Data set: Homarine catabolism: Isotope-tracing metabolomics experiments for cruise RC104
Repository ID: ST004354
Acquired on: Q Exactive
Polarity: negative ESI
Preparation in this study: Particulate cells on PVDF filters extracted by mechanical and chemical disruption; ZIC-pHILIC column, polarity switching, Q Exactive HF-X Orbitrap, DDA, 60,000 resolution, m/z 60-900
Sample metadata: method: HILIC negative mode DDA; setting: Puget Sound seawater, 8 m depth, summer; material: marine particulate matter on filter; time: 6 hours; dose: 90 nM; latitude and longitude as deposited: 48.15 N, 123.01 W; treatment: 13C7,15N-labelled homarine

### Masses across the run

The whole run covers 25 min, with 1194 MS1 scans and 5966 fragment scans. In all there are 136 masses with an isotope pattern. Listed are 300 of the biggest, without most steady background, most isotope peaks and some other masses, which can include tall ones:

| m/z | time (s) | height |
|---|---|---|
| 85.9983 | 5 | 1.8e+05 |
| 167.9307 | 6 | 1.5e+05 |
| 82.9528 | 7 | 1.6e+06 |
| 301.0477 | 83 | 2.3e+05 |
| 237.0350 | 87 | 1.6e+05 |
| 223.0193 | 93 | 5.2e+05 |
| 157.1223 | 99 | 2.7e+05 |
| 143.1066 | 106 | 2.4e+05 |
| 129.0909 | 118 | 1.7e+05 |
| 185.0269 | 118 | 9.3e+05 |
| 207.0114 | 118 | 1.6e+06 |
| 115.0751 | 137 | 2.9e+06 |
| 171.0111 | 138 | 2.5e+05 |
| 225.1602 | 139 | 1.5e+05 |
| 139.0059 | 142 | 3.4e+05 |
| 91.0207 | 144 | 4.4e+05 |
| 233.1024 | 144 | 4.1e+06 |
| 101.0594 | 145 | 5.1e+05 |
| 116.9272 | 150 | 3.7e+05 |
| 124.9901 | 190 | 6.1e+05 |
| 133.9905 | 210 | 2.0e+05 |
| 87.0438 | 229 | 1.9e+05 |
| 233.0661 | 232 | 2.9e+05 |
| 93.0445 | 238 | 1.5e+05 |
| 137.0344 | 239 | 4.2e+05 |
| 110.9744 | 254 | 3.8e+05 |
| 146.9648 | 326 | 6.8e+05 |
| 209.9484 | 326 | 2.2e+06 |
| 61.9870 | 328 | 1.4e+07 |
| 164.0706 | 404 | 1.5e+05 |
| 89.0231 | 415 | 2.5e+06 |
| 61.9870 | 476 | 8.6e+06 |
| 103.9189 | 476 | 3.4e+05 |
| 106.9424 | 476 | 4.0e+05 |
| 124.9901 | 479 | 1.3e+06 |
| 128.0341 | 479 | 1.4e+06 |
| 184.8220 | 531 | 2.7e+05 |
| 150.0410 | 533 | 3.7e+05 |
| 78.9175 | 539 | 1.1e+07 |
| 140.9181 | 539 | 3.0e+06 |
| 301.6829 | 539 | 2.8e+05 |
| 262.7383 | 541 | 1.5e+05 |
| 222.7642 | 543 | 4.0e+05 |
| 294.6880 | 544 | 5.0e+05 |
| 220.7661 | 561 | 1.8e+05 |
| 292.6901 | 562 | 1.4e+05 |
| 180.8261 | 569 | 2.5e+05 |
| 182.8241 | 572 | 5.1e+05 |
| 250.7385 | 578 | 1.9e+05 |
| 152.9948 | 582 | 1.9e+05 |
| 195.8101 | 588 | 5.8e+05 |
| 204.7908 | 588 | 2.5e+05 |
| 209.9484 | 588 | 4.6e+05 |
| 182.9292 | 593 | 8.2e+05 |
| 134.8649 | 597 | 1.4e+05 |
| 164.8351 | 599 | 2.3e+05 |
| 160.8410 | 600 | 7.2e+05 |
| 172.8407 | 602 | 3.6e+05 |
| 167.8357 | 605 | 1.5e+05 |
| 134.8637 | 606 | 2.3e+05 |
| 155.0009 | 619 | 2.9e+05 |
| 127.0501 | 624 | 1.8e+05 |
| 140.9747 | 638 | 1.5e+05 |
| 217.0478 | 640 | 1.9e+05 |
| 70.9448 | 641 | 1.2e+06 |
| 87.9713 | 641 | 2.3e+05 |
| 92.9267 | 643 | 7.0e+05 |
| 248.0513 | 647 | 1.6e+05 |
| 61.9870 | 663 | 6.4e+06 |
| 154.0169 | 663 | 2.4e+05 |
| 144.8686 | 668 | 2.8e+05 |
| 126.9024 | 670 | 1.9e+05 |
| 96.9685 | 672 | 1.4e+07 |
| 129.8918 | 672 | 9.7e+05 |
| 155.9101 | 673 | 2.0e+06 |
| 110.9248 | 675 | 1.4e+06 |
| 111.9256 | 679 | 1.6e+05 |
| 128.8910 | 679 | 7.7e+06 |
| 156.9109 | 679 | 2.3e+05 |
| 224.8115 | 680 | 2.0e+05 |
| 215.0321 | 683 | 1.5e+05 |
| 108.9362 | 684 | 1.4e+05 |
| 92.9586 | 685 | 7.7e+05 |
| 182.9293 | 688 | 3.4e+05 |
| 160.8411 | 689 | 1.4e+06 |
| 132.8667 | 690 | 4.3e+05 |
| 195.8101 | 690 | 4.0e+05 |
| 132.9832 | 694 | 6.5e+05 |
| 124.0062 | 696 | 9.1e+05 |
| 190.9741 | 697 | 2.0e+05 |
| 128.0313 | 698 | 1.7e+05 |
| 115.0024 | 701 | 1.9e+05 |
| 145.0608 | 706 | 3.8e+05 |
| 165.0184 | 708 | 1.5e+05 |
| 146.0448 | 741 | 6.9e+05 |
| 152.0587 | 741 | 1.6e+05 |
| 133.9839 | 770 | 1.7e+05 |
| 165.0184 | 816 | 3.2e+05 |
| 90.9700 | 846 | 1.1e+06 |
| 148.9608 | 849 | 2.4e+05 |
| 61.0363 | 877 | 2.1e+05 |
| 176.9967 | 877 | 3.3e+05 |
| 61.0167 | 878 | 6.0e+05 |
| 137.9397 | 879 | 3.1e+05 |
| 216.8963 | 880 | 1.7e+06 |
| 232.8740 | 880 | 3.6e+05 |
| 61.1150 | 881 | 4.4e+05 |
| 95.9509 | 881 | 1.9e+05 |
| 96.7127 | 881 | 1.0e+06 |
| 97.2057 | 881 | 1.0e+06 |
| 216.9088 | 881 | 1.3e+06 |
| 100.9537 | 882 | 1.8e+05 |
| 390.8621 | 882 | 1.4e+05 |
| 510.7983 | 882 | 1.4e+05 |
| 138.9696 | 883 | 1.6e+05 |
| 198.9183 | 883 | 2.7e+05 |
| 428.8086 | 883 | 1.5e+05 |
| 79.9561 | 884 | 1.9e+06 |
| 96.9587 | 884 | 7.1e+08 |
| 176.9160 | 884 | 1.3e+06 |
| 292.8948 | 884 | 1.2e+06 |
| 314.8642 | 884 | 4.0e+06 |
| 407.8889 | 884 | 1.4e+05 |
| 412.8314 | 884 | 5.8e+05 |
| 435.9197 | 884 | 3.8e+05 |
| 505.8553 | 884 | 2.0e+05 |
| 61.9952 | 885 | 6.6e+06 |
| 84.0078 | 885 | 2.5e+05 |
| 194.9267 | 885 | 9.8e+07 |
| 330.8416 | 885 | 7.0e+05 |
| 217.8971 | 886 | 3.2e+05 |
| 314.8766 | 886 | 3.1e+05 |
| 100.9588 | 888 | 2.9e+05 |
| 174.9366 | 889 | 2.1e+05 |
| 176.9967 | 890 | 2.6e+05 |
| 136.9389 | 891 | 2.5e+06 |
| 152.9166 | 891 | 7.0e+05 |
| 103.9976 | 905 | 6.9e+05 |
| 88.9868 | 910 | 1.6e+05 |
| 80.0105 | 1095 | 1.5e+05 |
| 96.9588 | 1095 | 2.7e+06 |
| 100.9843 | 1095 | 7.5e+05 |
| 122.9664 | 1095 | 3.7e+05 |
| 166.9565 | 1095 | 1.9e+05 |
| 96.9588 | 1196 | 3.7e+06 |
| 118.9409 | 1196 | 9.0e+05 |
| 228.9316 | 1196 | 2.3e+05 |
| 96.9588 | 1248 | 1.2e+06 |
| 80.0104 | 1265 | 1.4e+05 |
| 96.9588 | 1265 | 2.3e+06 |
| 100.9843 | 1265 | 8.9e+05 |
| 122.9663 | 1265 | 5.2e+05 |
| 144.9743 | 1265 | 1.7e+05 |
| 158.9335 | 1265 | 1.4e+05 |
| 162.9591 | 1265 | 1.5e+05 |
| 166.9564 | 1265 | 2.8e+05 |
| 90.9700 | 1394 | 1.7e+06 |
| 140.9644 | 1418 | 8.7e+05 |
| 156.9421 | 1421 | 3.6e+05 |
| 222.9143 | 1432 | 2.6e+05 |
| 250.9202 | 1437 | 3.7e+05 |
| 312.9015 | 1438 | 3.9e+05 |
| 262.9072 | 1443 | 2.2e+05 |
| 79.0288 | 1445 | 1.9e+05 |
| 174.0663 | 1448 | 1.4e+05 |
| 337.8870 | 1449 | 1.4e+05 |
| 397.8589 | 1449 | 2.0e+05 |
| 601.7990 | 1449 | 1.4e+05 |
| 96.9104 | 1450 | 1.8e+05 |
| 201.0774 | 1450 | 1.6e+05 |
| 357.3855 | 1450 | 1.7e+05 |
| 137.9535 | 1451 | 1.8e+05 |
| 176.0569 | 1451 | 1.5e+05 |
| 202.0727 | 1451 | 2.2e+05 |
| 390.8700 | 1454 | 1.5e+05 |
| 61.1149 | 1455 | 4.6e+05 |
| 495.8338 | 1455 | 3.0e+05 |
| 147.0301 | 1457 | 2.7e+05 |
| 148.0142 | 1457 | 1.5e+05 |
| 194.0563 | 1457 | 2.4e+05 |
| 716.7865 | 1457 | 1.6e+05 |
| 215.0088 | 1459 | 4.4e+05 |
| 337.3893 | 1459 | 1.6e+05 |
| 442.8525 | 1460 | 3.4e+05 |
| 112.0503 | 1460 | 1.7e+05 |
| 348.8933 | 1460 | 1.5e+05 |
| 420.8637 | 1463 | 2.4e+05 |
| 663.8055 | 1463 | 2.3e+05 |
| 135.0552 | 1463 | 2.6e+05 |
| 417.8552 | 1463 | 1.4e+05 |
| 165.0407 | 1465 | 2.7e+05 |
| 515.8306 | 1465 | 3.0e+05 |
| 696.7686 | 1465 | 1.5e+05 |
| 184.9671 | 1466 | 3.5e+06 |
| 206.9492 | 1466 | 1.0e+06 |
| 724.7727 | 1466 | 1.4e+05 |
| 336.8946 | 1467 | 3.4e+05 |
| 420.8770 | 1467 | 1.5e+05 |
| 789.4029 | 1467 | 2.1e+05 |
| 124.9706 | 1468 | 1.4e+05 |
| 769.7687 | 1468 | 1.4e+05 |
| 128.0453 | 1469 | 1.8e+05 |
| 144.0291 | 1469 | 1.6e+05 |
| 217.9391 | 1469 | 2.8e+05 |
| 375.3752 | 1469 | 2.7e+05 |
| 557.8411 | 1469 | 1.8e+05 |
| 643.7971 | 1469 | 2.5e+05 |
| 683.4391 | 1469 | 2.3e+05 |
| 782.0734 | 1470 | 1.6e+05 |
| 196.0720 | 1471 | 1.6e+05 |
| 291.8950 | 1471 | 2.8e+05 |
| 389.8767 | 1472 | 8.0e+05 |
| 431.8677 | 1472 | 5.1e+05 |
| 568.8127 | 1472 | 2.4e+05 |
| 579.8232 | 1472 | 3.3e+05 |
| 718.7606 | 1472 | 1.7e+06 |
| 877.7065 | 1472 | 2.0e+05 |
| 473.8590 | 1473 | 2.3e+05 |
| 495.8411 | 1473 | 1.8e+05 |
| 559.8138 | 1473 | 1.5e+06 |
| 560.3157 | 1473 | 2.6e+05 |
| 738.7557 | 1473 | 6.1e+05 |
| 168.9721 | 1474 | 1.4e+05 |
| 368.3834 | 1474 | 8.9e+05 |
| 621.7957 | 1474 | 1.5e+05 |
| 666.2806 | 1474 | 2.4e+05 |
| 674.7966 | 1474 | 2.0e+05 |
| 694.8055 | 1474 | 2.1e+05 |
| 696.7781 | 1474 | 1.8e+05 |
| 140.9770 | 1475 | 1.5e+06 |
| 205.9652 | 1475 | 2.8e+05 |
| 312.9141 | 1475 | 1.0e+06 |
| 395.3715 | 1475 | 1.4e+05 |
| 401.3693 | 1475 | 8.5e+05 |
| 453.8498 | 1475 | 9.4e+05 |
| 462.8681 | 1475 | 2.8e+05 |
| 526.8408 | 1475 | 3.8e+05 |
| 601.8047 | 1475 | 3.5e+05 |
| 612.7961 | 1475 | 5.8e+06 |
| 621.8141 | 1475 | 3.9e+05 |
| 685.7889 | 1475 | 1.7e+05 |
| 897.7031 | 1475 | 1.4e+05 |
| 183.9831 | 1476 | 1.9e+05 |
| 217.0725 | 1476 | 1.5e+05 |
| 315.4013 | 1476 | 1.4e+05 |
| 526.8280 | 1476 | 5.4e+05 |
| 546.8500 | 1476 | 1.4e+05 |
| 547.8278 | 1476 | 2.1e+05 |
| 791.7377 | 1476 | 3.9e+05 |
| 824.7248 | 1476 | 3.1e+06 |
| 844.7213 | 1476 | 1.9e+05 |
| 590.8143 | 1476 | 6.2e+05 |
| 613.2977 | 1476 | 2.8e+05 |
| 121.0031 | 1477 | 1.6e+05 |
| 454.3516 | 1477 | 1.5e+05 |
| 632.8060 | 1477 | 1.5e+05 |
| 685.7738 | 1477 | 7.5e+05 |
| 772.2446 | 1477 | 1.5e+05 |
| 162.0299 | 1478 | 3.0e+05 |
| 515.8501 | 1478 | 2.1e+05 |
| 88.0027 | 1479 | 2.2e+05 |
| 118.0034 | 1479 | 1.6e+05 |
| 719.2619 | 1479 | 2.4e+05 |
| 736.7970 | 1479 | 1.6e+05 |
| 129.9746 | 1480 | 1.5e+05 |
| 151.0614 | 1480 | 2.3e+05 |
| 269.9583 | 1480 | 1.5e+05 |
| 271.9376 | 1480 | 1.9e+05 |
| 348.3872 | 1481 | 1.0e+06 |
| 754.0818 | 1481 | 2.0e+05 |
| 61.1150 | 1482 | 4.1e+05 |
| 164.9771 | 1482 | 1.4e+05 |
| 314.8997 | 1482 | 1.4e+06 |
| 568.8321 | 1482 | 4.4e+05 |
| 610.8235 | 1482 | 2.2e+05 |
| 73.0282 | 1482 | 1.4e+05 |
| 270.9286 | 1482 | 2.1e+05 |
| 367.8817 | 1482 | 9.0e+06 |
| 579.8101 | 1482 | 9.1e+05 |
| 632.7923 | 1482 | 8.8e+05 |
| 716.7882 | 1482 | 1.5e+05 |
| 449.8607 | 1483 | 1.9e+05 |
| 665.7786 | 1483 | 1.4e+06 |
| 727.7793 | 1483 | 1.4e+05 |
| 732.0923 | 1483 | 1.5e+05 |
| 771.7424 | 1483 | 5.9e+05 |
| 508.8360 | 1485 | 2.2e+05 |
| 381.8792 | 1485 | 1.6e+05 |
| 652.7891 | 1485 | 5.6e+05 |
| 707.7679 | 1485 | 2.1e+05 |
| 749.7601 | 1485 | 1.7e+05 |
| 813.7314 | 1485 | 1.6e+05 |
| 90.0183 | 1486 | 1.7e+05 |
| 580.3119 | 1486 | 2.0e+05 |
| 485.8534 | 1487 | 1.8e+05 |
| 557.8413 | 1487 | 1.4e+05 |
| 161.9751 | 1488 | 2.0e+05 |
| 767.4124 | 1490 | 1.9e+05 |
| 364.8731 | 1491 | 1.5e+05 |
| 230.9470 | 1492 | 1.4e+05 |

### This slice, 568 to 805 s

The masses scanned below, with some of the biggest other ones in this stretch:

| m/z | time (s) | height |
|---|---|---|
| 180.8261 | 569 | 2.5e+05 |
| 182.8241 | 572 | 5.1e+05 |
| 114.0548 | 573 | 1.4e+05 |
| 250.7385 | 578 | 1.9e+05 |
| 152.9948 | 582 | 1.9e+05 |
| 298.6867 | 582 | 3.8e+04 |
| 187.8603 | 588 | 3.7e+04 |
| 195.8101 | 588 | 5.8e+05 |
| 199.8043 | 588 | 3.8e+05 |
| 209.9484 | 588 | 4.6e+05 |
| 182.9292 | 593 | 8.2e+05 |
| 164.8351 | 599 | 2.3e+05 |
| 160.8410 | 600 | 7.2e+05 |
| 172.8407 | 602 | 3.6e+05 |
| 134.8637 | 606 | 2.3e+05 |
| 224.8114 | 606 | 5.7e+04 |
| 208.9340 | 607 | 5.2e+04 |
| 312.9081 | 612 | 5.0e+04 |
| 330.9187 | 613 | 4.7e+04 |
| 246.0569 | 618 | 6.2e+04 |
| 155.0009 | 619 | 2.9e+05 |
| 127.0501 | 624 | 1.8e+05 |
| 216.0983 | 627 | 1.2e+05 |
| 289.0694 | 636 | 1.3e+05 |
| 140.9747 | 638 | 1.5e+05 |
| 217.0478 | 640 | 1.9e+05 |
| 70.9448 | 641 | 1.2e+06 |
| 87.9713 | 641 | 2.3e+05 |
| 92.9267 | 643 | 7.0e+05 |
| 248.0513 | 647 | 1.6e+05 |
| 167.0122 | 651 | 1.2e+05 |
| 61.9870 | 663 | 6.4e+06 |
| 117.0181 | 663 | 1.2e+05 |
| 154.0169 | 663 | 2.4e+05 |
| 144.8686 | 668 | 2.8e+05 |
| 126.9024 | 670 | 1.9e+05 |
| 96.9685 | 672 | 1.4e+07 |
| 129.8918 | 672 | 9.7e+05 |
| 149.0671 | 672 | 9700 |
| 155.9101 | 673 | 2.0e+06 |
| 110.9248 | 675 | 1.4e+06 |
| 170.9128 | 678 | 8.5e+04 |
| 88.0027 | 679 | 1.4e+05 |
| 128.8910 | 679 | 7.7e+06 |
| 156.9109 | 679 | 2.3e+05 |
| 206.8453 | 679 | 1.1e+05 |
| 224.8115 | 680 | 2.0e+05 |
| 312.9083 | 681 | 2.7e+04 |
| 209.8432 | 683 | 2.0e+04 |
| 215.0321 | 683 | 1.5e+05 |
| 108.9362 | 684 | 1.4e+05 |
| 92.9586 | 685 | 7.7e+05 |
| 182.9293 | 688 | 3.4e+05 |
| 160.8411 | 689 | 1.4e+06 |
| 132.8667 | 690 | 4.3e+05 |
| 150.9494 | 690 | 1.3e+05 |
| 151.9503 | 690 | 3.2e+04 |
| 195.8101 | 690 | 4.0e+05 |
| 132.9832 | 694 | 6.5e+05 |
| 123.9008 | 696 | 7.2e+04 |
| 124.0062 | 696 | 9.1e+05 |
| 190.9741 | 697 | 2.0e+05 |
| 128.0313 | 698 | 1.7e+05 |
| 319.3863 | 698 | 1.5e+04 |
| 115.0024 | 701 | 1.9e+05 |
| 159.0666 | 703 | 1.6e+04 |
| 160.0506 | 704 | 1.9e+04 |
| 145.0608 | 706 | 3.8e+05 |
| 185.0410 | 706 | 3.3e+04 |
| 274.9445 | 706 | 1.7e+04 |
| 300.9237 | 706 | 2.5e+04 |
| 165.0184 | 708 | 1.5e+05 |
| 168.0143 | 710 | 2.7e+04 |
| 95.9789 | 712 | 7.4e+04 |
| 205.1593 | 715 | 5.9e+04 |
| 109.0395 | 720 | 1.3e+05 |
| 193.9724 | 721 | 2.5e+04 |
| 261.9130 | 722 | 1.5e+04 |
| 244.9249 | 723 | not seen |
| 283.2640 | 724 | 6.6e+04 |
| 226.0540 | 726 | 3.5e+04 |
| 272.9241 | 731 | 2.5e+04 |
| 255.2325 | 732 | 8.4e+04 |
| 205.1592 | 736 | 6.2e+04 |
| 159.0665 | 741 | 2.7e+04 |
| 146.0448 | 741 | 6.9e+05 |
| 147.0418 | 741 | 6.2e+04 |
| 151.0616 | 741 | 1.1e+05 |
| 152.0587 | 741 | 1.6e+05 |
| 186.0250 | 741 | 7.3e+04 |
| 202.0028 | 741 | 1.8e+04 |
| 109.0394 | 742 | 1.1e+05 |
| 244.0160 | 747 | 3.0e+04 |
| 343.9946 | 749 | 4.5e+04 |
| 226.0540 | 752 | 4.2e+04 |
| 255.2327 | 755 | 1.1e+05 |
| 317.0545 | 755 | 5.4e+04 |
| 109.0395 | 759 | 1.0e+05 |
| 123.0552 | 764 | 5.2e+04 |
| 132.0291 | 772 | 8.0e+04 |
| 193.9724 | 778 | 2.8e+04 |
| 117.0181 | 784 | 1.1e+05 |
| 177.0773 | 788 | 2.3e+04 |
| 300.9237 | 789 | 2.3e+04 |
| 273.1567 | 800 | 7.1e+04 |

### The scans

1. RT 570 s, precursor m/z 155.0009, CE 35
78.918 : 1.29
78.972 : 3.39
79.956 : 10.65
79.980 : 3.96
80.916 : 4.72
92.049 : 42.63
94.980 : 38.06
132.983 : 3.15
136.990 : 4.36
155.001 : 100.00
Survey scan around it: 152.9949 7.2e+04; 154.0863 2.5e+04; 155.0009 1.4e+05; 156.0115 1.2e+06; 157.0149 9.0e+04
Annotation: Likely inorganic or metal-containing ion.

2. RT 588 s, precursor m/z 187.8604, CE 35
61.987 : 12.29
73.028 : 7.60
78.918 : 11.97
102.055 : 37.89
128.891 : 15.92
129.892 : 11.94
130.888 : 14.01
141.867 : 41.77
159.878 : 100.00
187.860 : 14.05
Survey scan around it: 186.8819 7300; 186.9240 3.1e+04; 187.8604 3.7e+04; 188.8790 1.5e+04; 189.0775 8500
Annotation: Likely inorganic or metal-containing ion.

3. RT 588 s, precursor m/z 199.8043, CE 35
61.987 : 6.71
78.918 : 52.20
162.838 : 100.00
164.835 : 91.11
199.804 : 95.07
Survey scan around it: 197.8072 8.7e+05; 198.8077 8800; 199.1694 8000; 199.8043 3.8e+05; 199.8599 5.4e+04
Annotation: Likely inorganic or metal-containing ion.

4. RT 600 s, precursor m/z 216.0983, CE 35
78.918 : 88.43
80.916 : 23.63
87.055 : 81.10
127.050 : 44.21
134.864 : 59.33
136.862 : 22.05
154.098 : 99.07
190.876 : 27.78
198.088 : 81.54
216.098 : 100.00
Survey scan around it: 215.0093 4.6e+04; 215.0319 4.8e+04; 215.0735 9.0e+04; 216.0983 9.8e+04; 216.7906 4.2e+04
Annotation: Losses from the precursor: H2O to 198.088, C5H7NO3 to 87.055. No formula scored well. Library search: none.

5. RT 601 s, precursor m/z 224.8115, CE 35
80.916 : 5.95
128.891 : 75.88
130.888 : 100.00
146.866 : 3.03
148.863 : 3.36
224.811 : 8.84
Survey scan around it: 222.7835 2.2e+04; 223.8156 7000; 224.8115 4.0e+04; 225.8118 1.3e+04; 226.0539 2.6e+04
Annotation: Likely inorganic or metal-containing ion.

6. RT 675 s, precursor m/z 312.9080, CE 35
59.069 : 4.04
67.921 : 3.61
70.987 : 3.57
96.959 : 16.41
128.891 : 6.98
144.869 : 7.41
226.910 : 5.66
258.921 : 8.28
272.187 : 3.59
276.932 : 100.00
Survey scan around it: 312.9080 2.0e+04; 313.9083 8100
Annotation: Likely inorganic or metal-containing ion.

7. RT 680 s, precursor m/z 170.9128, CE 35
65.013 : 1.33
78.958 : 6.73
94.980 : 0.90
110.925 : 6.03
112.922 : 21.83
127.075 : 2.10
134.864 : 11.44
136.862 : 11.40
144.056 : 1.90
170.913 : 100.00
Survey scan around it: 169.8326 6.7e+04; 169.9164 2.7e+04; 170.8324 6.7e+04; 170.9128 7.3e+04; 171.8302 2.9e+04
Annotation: Likely inorganic or metal-containing ion. The spectrum may be mixed.

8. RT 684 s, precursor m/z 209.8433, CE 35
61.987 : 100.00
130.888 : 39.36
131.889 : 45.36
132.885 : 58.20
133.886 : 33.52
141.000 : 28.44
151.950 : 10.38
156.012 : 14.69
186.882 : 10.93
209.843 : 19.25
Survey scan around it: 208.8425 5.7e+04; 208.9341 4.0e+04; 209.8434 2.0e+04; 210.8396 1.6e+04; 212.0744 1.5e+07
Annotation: Likely inorganic or metal-containing ion.

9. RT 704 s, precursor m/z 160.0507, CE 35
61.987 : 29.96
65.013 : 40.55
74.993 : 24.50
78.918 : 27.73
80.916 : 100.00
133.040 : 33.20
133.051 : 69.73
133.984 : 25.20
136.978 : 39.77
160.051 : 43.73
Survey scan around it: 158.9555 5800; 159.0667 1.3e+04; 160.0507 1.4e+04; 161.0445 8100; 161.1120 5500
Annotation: Losses from the precursor: HCN to 133.040. No formula scored well. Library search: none.

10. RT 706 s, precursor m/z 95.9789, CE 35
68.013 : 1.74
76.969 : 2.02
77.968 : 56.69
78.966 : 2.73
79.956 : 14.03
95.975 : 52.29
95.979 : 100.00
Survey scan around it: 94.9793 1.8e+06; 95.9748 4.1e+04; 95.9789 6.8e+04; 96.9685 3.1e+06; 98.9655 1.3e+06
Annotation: Likely inorganic or metal-containing ion.

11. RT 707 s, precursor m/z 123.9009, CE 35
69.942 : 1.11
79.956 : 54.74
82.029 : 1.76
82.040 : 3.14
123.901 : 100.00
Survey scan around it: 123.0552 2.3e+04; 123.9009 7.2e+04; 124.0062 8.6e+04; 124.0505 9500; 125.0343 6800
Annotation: Likely inorganic or metal-containing ion. The spectrum may be mixed.

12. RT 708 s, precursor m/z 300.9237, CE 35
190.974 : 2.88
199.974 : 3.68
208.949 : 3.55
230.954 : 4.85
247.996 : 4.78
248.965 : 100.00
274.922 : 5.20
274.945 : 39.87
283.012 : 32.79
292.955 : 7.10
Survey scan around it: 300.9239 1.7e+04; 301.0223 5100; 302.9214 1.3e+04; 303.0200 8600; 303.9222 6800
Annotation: Likely inorganic or metal-containing ion.

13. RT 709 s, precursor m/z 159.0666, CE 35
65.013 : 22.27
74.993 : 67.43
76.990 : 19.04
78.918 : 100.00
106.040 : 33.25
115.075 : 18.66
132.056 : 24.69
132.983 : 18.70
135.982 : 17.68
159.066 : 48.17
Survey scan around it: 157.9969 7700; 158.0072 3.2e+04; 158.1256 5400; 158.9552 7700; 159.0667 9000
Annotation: Tentative composition C7H11O4-. This scan alone may not settle the call. Some main peaks are unassigned, so the spectrum may be mixed. The spectrum may be mixed.

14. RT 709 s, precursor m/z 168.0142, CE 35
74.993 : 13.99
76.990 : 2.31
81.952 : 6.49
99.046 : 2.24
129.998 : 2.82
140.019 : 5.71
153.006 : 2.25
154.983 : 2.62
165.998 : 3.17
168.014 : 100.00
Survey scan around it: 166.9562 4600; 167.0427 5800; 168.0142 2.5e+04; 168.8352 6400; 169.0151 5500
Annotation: Losses from the precursor: CO to 140.019. No formula scored well. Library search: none.

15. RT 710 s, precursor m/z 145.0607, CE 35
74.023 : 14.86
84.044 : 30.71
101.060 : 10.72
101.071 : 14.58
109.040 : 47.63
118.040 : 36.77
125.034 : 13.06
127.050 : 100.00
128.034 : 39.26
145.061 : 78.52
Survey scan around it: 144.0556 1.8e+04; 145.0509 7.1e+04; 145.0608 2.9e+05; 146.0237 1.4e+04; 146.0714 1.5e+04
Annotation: Losses from the precursor: NH3 to 128.034, H2O to 127.050, 2 H2O to 109.040, CO2 to 101.071. No formula scored well. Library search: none.

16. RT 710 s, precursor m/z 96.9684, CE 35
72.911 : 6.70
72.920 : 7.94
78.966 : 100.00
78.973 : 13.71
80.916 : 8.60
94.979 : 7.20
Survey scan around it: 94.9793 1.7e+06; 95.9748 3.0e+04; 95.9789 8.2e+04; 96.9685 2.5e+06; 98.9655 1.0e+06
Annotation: Likely inorganic or metal-containing ion. This scan alone may not settle the call.

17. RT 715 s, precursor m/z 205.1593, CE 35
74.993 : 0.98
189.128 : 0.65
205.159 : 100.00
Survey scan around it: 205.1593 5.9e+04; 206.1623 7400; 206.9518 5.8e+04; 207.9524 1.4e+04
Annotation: Tentative composition C14H21O-. This scan alone may not settle the call.

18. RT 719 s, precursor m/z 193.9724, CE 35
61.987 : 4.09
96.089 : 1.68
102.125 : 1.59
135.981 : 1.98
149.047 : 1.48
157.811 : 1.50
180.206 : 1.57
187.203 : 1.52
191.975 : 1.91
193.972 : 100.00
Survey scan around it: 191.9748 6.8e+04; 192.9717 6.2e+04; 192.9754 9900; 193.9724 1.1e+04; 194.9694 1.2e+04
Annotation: Likely inorganic or metal-containing ion. This scan alone may not settle the call.

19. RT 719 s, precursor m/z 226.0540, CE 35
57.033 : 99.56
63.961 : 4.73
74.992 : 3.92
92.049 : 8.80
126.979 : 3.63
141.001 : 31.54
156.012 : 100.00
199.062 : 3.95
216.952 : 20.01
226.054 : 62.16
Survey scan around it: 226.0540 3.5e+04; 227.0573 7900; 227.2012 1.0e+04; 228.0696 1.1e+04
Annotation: Composition C10H12NO3S-; not identified further. This scan alone may not settle the call.

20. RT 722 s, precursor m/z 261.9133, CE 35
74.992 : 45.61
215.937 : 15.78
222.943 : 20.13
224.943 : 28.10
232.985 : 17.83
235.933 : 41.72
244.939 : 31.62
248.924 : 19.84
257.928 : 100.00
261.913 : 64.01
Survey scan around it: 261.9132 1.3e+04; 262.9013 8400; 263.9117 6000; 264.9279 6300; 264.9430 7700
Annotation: Likely inorganic or metal-containing ion.

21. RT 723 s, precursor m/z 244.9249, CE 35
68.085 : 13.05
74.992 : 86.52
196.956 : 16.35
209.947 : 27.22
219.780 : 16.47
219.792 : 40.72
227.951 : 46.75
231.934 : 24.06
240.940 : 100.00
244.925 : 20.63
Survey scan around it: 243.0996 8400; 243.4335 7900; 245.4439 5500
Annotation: Likely inorganic or metal-containing ion.

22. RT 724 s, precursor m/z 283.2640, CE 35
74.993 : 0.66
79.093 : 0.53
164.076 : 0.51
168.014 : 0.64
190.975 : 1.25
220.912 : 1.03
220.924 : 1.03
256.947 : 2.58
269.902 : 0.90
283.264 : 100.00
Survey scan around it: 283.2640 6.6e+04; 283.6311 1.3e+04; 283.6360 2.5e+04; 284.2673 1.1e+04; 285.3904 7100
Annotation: Tentative composition C18H35O2-.

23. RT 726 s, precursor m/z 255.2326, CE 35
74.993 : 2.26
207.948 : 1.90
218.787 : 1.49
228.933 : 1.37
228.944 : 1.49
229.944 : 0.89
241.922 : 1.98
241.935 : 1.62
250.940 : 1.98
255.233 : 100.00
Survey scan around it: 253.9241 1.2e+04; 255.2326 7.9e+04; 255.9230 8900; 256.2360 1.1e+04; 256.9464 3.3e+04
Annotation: Composition C16H31O2-; not identified further.

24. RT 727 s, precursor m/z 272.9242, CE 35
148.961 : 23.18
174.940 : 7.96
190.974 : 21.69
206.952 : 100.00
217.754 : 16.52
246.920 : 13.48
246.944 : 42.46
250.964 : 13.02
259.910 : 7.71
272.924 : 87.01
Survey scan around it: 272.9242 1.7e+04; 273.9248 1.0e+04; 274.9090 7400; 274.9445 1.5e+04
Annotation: Likely inorganic or metal-containing ion.

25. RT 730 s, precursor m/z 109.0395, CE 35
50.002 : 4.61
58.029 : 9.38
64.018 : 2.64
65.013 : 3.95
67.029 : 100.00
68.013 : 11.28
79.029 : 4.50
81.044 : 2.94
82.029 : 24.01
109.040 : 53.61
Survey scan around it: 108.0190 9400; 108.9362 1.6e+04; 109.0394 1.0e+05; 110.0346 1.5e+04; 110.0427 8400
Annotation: Losses from the precursor: HCN to 82.029, C2H2O to 67.029. No formula scored well. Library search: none.

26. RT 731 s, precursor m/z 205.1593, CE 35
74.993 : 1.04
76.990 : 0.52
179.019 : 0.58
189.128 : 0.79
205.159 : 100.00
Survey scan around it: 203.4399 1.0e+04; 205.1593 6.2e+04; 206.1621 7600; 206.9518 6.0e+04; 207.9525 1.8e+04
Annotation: Tentative composition C14H21O-. This scan alone may not settle the call.

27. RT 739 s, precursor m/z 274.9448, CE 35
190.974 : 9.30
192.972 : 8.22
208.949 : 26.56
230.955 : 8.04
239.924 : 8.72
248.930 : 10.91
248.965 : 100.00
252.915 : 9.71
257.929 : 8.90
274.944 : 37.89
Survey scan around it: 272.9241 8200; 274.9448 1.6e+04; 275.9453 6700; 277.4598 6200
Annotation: Likely inorganic or metal-containing ion.

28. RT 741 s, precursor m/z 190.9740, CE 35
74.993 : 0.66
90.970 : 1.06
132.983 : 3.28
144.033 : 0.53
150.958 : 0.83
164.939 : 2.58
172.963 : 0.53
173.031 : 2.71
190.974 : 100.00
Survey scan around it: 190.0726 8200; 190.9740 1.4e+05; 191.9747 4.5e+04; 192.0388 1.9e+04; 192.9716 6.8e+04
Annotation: Likely inorganic or metal-containing ion.

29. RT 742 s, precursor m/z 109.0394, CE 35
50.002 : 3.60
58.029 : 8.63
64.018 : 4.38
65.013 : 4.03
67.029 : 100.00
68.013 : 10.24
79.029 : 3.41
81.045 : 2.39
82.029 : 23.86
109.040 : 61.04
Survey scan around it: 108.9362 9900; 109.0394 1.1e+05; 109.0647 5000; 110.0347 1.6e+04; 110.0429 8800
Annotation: Losses from the precursor: HCN to 82.029, C2H2O to 67.029. No formula scored well. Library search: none.

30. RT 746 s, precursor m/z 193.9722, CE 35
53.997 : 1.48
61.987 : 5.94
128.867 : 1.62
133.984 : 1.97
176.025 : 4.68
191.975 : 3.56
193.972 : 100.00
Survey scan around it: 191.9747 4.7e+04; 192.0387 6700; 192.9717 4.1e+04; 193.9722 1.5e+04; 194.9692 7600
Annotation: Likely inorganic or metal-containing ion.

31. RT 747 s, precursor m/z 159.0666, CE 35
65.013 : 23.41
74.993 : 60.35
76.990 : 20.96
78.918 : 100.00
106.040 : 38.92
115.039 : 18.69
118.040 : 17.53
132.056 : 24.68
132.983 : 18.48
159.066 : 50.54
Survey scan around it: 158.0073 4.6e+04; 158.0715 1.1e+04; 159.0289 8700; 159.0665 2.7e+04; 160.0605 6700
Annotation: Tentative composition C7H11O4-. This scan alone may not settle the call. Some main peaks are unassigned, so the spectrum may be mixed.

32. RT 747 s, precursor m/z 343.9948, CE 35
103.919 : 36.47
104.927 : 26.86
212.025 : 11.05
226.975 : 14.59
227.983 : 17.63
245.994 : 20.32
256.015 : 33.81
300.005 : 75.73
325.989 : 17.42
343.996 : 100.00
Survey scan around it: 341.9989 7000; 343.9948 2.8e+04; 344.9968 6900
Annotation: Likely inorganic or metal-containing ion. This scan alone may not settle the call.

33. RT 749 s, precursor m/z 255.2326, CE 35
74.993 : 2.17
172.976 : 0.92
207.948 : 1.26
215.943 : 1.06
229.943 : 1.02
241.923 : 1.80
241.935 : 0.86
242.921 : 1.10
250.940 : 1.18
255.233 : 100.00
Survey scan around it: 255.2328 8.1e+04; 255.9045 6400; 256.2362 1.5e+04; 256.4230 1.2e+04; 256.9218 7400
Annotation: Composition C16H31O2-; not identified further.

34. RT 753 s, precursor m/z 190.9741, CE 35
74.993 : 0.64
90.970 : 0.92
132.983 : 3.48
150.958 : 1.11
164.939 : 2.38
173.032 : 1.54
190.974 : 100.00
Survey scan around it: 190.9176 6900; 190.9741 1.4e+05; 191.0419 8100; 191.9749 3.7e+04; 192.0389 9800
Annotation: Likely inorganic or metal-containing ion.

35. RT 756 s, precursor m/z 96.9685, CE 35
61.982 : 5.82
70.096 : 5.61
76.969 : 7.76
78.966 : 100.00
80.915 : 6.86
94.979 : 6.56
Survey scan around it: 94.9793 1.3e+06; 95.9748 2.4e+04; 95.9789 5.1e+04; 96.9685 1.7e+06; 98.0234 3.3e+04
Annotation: Likely inorganic or metal-containing ion.

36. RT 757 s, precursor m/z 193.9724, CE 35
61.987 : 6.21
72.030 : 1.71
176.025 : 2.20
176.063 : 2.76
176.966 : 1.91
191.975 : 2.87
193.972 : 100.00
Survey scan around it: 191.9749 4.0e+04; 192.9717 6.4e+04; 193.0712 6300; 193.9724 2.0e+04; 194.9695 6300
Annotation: Likely inorganic or metal-containing ion. This scan alone may not settle the call.

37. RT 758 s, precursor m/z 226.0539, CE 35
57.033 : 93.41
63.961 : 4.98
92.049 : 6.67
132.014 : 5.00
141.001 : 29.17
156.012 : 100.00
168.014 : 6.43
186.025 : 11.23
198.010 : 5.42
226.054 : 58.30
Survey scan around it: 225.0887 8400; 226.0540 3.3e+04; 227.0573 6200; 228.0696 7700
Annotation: Composition C10H12NO3S-; not identified further. This scan alone may not settle the call.

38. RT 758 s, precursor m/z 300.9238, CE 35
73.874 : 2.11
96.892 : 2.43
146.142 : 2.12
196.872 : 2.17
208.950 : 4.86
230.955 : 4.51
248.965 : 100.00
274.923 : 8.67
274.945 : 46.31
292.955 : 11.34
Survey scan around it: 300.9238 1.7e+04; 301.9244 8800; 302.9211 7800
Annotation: Likely inorganic or metal-containing ion.

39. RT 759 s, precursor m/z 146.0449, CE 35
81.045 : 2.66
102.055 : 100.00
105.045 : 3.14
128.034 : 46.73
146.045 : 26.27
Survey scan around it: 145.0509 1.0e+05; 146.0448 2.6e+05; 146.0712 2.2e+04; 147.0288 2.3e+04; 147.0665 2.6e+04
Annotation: Losses from the precursor: H2O to 128.034, CO2 to 102.055. No formula scored well. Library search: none.

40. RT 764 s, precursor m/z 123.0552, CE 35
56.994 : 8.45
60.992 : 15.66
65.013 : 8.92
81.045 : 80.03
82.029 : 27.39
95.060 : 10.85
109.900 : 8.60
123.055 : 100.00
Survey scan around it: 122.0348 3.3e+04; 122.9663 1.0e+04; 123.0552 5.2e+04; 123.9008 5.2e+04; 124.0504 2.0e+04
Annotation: Losses from the precursor: CO to 95.060, C2H2O to 81.045. No formula scored well. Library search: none.

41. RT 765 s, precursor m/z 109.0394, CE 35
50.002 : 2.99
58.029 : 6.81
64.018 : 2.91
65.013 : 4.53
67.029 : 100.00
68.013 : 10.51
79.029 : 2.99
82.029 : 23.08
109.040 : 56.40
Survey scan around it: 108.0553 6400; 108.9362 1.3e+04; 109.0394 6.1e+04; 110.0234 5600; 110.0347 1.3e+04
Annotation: Losses from the precursor: HCN to 82.029, C2H2O to 67.029. No formula scored well. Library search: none.

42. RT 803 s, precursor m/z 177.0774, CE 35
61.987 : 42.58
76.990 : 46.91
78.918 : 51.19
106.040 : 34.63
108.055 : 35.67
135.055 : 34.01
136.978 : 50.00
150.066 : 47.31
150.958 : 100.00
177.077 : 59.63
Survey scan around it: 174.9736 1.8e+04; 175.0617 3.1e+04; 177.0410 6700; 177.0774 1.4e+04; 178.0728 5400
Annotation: Losses from the precursor: HCN to 150.066. No formula scored well. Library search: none.

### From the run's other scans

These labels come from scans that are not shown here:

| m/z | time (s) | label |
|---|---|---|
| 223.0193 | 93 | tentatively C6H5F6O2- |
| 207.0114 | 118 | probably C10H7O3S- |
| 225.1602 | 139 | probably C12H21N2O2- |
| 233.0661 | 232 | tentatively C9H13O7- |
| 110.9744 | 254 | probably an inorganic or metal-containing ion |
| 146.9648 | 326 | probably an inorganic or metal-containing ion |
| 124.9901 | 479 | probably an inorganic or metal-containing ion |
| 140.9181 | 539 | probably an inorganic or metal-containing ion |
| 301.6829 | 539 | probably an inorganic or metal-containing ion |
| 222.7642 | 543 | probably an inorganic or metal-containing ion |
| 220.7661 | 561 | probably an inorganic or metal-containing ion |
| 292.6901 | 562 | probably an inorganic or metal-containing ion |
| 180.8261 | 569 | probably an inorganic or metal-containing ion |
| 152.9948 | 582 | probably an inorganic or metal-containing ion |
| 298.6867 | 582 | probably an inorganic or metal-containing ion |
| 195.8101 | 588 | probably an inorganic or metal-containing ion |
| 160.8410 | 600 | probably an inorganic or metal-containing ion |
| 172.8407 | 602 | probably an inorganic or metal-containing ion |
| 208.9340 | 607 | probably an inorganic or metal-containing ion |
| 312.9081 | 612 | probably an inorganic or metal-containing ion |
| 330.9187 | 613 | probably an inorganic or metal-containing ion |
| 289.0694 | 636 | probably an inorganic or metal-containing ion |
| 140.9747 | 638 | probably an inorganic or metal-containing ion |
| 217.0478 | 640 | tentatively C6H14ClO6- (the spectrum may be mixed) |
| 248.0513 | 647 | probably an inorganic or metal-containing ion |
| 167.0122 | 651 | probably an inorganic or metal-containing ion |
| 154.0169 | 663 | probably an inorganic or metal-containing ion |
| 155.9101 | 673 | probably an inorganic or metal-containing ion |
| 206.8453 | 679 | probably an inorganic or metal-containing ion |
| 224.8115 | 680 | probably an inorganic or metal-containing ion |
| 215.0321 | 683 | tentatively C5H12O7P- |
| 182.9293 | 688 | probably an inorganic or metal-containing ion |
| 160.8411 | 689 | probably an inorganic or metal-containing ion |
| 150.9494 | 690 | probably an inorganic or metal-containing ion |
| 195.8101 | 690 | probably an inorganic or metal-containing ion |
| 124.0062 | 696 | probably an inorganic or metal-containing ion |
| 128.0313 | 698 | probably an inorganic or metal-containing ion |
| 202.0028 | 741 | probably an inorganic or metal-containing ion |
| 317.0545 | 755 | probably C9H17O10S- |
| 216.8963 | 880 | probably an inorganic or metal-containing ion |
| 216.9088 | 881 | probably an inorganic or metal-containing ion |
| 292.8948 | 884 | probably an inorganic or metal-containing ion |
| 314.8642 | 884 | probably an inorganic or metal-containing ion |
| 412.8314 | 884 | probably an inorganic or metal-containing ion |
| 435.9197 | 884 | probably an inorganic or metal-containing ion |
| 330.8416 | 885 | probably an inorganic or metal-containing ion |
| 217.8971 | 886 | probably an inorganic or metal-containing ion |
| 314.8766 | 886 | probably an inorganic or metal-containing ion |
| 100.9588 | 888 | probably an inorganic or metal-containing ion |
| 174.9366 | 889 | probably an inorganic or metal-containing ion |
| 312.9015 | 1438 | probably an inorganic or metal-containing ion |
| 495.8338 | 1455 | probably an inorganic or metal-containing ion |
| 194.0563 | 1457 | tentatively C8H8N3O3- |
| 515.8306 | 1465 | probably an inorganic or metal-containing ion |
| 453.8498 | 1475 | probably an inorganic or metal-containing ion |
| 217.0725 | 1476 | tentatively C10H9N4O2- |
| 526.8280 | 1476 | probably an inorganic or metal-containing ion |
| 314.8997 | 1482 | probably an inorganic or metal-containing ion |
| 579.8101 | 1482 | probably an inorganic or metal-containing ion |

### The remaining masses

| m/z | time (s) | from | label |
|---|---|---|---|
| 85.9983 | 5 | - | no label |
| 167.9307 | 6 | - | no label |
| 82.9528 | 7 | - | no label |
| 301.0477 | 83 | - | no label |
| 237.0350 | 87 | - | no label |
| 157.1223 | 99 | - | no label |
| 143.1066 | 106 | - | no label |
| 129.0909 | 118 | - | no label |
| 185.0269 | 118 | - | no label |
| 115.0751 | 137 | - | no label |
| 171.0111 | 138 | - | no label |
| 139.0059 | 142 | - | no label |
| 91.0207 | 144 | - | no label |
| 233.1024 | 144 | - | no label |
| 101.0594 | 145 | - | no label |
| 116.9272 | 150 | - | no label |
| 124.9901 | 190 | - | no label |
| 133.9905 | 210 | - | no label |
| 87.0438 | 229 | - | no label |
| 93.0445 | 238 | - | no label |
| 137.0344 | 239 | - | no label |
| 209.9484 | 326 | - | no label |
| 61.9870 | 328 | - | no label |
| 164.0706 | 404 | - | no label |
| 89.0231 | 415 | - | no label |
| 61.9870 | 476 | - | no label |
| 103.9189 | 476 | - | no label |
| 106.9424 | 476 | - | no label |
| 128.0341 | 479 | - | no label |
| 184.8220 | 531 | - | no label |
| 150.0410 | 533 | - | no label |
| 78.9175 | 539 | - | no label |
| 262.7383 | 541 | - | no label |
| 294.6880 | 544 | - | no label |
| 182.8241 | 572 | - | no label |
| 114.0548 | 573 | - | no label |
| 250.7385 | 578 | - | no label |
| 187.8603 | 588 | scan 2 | probably an inorganic or metal-containing ion |
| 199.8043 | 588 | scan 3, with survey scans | probably an isotope peak of 197.8072 |
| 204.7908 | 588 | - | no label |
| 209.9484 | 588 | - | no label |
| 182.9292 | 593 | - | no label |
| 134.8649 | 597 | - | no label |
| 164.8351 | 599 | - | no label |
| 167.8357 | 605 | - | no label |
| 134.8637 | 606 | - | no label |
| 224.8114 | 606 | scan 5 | probably an inorganic or metal-containing ion |
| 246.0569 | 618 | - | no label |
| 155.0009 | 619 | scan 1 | probably an inorganic or metal-containing ion |
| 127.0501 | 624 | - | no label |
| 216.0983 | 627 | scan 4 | no label |
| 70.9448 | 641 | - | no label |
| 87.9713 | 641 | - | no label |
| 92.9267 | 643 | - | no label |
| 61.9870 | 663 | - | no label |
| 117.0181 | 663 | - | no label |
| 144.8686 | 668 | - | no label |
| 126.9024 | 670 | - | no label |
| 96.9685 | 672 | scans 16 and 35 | probably an inorganic or metal-containing ion |
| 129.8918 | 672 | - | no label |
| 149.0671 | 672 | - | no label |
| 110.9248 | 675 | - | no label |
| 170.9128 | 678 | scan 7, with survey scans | probably an isotope peak of 168.9156 |
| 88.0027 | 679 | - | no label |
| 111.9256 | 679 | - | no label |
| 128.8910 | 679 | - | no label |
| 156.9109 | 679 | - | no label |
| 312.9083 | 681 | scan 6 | probably an inorganic or metal-containing ion |
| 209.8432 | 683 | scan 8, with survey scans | probably an isotope peak of 207.8460 |
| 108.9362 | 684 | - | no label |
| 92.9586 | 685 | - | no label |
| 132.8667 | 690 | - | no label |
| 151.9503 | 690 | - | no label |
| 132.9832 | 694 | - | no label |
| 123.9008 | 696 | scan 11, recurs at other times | probably an inorganic or metal-containing ion (perhaps background, or a peak's tail) |
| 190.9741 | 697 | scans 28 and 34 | probably an inorganic or metal-containing ion |
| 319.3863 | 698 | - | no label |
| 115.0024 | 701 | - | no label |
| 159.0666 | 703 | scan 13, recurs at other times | tentatively C7H11O4- (the spectrum may be mixed) (perhaps background, or a peak's tail) |
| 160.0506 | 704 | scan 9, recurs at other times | no label (perhaps background, or a peak's tail) |
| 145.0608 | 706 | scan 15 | no label |
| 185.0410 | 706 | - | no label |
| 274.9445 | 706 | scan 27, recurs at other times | probably an inorganic or metal-containing ion (perhaps background, or a peak's tail) |
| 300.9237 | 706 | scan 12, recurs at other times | probably an inorganic or metal-containing ion (perhaps background, or a peak's tail) |
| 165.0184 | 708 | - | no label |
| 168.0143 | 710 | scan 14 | no label |
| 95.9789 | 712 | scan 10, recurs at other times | probably an inorganic or metal-containing ion (perhaps background, or a peak's tail) |
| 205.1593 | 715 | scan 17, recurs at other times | tentatively C14H21O- (perhaps background, or a peak's tail) |
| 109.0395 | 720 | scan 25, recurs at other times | no label (perhaps background, or a peak's tail) |
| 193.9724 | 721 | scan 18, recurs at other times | probably an inorganic or metal-containing ion (perhaps background, or a peak's tail) |
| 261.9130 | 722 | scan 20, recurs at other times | probably an inorganic or metal-containing ion (perhaps background, or a peak's tail) |
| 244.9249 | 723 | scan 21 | probably an inorganic or metal-containing ion (not in the survey scan, so doubtful) |
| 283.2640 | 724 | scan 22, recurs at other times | tentatively C18H35O2- (perhaps background, or a peak's tail) |
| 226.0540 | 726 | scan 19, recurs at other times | probably C10H12NO3S- (perhaps background, or a peak's tail) |
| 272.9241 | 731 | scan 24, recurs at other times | probably an inorganic or metal-containing ion (perhaps background, or a peak's tail) |
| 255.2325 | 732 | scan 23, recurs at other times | probably C16H31O2- (perhaps background, or a peak's tail) |
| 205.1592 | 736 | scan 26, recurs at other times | tentatively C14H21O- (perhaps background, or a peak's tail) |
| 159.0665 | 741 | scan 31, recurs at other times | tentatively C7H11O4- (the spectrum may be mixed) (perhaps background, or a peak's tail) |
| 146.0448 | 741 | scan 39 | no label |
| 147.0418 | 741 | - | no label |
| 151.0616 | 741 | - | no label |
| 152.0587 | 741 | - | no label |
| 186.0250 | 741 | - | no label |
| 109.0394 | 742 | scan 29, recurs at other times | no label (perhaps background, or a peak's tail) |
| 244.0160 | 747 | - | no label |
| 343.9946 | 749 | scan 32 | probably an inorganic or metal-containing ion |
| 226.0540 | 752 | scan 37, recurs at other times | probably C10H12NO3S- (perhaps background, or a peak's tail) |
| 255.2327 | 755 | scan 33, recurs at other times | probably C16H31O2- (perhaps background, or a peak's tail) |
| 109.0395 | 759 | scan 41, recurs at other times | no label (perhaps background, or a peak's tail) |
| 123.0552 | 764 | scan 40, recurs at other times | no label (perhaps background, or a peak's tail) |
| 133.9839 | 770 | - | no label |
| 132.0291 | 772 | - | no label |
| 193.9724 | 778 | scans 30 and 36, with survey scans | probably an isotope peak of 191.9748 |
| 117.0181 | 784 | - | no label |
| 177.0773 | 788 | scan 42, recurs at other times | no label (perhaps background, or a peak's tail) |
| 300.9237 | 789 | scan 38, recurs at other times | probably an inorganic or metal-containing ion (perhaps background, or a peak's tail) |
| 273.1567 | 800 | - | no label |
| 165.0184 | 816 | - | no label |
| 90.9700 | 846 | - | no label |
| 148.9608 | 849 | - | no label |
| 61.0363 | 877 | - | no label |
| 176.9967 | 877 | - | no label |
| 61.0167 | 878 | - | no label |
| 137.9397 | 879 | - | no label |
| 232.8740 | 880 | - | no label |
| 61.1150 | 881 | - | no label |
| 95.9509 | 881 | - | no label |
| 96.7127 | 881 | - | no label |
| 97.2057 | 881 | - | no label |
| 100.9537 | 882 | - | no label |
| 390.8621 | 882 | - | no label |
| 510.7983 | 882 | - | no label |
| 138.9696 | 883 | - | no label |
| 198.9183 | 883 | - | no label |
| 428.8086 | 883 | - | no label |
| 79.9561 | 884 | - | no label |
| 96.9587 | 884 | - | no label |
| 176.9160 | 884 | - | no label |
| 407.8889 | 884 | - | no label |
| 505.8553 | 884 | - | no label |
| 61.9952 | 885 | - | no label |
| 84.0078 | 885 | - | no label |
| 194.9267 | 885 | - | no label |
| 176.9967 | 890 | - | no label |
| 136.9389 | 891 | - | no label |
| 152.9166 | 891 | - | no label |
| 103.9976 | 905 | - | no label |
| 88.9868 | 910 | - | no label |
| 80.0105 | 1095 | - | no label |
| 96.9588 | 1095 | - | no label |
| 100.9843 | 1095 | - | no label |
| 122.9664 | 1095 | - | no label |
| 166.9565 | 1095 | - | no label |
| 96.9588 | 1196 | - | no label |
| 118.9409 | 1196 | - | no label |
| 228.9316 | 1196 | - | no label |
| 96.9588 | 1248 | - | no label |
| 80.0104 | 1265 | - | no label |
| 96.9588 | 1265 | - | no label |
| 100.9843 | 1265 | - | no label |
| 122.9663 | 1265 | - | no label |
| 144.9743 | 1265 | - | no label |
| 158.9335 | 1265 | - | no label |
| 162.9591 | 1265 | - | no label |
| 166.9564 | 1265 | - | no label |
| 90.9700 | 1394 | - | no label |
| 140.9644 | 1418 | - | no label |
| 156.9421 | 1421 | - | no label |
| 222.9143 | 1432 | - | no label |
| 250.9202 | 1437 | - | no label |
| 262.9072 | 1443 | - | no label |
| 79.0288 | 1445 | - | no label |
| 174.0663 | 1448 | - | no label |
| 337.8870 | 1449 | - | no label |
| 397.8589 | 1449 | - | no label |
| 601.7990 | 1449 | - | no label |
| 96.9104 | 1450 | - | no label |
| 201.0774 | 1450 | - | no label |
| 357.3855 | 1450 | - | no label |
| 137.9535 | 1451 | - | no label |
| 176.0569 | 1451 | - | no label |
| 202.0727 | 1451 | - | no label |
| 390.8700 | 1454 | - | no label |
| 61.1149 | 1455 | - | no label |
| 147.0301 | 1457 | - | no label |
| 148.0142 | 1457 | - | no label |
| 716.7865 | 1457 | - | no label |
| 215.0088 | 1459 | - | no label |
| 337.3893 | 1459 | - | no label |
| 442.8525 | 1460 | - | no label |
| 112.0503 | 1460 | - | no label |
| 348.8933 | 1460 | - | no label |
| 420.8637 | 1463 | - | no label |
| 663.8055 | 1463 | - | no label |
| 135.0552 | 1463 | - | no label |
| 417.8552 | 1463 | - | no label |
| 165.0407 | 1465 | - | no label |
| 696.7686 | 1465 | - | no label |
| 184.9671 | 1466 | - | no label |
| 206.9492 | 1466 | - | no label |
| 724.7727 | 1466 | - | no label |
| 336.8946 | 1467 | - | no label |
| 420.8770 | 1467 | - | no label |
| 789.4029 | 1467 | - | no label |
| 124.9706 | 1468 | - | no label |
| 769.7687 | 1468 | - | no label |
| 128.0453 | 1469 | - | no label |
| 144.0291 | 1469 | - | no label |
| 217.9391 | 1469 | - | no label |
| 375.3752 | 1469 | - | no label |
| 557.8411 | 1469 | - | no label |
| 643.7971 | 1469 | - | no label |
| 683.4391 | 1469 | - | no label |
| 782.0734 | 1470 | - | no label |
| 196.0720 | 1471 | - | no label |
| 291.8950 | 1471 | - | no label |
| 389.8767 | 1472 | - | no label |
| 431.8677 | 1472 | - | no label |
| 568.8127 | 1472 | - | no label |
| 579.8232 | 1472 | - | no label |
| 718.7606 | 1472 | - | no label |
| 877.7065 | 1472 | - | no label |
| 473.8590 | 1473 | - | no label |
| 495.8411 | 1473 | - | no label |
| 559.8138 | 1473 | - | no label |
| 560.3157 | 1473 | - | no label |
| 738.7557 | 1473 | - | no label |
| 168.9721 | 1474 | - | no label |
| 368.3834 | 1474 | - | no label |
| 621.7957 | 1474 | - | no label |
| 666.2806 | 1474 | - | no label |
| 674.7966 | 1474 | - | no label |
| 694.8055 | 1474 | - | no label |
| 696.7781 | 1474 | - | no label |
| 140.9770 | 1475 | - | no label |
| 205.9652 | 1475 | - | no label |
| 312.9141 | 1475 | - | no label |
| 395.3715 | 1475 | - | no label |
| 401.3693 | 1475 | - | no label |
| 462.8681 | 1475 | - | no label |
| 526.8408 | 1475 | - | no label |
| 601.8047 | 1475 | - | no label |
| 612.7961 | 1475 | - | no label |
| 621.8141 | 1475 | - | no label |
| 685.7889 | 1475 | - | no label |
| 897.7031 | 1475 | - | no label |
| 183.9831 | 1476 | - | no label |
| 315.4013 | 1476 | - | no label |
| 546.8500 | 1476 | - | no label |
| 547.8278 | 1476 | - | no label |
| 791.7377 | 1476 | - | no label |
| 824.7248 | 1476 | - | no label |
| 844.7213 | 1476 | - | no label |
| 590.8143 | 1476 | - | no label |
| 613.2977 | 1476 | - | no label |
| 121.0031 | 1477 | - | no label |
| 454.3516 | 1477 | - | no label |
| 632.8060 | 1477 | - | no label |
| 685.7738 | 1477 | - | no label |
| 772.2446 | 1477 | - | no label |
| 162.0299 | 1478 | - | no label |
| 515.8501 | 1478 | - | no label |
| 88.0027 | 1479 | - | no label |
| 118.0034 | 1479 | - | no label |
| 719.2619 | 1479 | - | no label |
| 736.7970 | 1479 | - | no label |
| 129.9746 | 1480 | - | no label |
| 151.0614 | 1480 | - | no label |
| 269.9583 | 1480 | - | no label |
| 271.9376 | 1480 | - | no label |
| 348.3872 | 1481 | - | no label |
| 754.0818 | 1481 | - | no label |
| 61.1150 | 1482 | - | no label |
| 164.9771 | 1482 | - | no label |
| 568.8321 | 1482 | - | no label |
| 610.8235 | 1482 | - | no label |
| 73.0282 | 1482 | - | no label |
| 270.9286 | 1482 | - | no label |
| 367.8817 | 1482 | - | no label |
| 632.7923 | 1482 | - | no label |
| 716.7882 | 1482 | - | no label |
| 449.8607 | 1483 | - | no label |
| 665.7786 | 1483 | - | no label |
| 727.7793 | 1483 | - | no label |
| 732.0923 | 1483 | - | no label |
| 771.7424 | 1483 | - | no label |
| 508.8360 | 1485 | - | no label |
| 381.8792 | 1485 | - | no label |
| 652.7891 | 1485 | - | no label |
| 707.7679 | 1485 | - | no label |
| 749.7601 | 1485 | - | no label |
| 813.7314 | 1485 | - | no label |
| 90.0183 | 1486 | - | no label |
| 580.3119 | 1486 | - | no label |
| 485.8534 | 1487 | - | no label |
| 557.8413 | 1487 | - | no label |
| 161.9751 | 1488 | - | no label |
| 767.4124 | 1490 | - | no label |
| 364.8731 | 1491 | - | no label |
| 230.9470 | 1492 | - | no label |